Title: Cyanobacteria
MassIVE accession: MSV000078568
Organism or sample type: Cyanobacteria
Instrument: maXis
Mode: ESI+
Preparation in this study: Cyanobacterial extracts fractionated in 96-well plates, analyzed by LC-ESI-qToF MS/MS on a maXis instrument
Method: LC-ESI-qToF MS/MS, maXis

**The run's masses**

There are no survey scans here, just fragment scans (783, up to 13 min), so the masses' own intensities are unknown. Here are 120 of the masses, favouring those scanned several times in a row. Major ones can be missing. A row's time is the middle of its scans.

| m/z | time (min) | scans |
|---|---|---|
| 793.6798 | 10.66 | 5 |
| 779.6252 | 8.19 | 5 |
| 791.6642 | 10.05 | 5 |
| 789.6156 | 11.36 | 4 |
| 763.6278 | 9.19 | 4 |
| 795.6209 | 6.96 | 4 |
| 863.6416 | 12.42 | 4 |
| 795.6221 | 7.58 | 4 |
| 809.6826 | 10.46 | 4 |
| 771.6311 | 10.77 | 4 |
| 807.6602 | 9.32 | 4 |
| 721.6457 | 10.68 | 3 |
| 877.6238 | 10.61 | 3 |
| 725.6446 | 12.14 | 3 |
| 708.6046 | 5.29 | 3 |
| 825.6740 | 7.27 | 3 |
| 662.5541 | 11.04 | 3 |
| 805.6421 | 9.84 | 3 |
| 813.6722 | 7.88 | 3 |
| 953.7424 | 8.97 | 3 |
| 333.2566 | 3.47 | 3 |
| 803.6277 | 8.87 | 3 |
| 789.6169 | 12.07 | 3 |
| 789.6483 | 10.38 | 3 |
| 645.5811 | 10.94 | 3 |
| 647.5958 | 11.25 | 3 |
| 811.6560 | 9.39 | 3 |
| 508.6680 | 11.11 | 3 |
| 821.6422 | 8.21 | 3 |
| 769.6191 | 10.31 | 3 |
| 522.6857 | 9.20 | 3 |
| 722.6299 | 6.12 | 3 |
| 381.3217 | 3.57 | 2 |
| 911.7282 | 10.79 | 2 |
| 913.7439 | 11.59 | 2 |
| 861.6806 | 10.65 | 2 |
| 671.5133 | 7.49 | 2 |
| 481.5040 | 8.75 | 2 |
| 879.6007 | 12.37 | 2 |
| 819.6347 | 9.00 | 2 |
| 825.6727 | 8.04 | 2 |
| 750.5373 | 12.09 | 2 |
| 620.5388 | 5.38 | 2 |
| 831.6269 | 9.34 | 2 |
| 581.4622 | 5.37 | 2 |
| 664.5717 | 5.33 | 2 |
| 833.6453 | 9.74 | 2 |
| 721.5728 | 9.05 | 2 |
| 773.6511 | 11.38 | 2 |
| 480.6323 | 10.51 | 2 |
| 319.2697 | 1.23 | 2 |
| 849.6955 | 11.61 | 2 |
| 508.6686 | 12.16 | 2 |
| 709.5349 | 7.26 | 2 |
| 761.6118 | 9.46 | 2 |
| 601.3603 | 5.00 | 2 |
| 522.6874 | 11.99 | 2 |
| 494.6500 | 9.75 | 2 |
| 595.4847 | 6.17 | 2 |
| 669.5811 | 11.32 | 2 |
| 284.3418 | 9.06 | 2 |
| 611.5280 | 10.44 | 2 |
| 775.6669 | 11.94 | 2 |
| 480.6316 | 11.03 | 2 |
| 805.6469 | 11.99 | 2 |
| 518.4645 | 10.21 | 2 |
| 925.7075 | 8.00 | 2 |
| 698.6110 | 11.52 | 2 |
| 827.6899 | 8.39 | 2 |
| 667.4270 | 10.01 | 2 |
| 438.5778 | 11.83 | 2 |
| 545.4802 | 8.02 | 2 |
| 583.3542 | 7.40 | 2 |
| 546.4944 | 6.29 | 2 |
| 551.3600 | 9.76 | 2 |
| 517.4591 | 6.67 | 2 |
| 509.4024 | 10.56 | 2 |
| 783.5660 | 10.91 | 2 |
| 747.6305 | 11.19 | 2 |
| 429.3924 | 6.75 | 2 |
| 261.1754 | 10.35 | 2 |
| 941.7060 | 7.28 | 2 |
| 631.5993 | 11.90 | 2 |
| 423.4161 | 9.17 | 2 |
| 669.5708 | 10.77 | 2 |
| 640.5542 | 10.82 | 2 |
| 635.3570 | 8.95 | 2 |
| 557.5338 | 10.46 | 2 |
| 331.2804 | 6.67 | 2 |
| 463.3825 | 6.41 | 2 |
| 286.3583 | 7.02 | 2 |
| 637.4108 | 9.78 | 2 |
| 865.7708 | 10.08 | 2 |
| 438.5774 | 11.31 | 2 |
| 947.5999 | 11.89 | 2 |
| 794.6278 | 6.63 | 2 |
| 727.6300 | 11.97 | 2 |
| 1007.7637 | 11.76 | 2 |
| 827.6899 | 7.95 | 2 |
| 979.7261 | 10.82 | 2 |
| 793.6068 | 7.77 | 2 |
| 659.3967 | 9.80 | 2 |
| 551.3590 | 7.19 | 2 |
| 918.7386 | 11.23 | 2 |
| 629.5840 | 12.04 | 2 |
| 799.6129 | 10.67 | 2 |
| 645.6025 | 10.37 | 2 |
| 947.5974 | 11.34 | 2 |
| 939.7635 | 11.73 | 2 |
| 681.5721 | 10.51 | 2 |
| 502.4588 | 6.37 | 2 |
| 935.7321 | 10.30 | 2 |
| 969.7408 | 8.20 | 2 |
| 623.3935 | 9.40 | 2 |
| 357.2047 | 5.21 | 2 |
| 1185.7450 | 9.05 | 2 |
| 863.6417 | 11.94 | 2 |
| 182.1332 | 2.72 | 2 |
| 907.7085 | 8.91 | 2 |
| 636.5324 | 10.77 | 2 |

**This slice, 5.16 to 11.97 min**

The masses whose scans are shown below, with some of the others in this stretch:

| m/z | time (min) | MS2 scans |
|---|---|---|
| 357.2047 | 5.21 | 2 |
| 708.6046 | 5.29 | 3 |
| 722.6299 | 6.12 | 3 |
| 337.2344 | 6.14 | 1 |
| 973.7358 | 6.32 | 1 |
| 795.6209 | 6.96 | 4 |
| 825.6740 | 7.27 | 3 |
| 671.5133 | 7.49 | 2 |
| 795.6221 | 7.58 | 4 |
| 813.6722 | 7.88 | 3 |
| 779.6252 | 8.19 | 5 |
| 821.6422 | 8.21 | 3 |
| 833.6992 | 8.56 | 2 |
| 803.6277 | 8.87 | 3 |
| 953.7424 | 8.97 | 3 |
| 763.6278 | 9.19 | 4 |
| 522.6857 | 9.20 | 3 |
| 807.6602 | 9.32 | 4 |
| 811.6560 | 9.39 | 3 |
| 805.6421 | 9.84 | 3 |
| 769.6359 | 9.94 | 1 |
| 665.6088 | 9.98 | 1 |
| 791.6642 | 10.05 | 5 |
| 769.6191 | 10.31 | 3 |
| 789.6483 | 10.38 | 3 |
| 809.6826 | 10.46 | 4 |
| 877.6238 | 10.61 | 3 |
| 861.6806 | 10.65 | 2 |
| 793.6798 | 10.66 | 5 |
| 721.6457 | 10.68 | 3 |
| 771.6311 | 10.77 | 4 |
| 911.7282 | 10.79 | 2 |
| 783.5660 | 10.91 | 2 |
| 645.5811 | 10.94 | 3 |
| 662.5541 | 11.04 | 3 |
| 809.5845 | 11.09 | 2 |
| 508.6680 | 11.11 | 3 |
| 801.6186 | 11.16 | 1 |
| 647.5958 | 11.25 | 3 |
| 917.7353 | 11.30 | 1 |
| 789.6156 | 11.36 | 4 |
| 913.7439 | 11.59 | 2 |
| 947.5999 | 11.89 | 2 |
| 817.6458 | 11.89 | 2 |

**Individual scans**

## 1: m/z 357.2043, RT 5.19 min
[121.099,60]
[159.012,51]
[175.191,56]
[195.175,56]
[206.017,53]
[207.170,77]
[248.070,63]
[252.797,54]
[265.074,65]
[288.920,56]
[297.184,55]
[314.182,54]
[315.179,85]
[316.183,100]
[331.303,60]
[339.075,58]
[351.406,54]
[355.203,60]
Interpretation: Ion formula probably C20H30NaO4+. This scan alone may not settle the call.

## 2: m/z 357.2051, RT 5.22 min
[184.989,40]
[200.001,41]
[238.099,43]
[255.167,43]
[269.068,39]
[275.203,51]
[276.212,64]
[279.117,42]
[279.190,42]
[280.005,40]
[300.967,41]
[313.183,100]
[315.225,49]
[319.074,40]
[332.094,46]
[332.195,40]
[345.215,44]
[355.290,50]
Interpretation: Ion formula probably C20H30NaO4+. This scan alone may not settle the call.

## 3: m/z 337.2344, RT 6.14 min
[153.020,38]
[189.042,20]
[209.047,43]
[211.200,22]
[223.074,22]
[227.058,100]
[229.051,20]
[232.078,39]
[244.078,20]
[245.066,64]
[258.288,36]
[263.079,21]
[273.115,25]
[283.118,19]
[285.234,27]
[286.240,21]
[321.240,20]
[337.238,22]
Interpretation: Ion formula probably C20H33O4+. This scan alone may not settle the call.

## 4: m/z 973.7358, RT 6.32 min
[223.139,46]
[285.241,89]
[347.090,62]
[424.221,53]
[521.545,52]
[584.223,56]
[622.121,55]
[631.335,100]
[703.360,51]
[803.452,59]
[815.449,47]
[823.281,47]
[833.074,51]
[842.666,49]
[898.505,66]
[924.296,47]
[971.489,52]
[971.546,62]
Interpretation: Ion formula probably C60H100NaO8+. The selected precursor is its M+2 isotope peak.

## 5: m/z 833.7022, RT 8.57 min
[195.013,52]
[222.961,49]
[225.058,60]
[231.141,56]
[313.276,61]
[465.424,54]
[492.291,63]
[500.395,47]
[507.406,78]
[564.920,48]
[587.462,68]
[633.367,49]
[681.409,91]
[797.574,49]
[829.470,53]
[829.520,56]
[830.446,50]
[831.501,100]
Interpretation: Ion formula probably C55H93O5+.

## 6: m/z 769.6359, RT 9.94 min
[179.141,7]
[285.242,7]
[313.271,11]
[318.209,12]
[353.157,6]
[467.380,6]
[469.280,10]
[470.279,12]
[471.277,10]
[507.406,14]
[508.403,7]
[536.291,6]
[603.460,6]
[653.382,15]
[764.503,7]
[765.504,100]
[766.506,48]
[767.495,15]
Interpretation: Ion formula probably C49H85O6+. Some main peaks are unassigned, so the spectrum may be mixed.

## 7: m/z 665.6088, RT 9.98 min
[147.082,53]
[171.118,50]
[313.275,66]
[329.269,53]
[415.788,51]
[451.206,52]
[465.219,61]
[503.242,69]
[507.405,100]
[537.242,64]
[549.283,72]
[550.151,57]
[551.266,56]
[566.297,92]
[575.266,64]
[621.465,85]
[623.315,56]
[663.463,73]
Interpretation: Ion formula probably C42H81O5+. This ion alone may not settle the call. Some main peaks are unassigned, so the spectrum may be mixed.

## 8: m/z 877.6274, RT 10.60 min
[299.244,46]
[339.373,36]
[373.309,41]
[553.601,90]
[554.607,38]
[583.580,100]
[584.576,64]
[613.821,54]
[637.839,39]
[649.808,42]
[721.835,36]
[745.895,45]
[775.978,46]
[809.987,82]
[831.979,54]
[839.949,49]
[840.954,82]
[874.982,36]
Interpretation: Ion formula probably C52H86NaO9+. This ion alone may not settle the call. Some main peaks are unassigned, so the spectrum may be mixed.

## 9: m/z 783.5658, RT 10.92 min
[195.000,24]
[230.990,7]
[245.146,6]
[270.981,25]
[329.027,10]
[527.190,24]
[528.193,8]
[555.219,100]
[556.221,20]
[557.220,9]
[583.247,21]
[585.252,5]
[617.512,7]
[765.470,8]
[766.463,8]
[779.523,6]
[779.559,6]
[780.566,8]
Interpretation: Ion formula probably C43H80N2O8P+.

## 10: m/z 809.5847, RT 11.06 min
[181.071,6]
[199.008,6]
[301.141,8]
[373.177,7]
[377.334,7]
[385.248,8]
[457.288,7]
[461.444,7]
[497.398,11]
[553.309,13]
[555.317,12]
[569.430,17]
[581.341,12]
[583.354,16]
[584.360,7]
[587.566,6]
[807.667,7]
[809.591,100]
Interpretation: A weak lead: PC 36:2, C44H84NO8P, [M+Na]+. The selected precursor is its M+1 isotope peak. Estimated probability 0.53.

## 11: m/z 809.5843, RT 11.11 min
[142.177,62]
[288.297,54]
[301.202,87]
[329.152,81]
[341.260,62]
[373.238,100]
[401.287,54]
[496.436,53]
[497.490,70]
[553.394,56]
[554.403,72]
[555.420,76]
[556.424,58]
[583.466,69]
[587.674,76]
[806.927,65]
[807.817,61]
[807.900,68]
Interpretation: Ion formula probably C44H84NNaO8P+. The selected precursor is its M+1 isotope peak.

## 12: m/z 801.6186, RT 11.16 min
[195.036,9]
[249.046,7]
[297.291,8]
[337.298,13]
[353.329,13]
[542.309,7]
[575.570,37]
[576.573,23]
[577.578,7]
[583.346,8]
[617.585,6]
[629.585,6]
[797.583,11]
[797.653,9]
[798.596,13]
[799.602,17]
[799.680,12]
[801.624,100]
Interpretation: Ion formula probably C45H87NO8P+.

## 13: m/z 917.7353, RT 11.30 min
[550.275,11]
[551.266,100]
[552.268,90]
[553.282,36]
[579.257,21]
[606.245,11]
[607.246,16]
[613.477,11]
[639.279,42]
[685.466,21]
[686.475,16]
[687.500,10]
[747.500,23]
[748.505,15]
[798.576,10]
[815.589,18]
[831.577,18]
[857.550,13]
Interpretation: Ion formula probably C58H100NaO6+. The selected precursor is its M+2 isotope peak.

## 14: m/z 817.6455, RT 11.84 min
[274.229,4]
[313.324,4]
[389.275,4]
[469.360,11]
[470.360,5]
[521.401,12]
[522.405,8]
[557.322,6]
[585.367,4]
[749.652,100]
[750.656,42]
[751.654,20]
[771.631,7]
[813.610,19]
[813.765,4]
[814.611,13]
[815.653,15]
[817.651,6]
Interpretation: Ion formula probably C45H90N2O8P+. This ion alone may not settle the call.

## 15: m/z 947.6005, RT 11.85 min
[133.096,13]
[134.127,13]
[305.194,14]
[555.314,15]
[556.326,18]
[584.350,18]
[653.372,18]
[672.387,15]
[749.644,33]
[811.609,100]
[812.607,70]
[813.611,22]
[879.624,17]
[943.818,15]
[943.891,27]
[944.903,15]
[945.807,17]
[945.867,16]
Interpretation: A weak lead: PI 44:7, C53H89O13P, [M+H-H2O]+. Estimated probability 0.58.
Peak formulas, by exact mass: 305.194: C15H29O6+

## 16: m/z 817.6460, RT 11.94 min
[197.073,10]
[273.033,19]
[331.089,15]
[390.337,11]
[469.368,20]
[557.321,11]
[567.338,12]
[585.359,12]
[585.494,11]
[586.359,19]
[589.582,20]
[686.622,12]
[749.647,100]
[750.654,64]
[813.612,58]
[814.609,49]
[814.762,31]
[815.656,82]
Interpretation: Ion formula probably C45H90N2O8P+. This ion alone may not settle the call.

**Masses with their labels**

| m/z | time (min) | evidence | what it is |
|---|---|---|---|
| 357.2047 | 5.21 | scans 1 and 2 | tentatively C20H30NaO4+ |
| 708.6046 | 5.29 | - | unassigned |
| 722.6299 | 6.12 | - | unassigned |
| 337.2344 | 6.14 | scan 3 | tentatively C20H33O4+ |
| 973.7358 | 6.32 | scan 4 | perhaps an isotope peak of C60H100NaO8+ |
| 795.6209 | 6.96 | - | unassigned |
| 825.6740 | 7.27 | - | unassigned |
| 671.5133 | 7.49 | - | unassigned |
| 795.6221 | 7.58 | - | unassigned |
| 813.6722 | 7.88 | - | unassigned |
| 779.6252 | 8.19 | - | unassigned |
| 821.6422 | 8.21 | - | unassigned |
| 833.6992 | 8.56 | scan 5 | tentatively C55H93O5+ |
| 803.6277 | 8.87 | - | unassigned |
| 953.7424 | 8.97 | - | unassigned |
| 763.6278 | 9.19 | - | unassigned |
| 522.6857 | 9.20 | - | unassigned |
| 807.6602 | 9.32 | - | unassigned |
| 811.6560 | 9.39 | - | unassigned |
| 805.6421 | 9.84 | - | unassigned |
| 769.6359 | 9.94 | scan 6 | tentatively C49H85O6+ (the spectrum may be mixed) |
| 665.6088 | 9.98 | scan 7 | tentatively C42H81O5+ (the spectrum may be mixed) |
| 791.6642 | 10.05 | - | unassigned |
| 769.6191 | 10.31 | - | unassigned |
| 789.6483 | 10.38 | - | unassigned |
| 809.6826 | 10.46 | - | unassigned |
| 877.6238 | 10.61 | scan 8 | tentatively C52H86NaO9+ (the spectrum may be mixed) |
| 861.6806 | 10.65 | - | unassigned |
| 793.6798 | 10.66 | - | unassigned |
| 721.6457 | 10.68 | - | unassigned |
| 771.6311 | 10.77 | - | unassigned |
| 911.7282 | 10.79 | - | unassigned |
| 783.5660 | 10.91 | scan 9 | tentatively C43H80N2O8P+ |
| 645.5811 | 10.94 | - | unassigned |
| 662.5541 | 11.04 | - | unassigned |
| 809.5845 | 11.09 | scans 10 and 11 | perhaps an isotope peak of C44H84NNaO8P+ |
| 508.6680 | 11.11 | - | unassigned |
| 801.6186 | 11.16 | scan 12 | perhaps an isotope peak of C45H87NO8P+ |
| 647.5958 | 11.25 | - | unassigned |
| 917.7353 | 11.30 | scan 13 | perhaps an isotope peak of C58H100NaO6+ |
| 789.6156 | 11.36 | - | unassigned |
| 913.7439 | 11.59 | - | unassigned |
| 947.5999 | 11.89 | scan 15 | tentatively PI 44:7, C53H89O13P [M+H-H2O]+ |
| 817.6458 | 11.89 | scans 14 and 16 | tentatively C45H90N2O8P+ |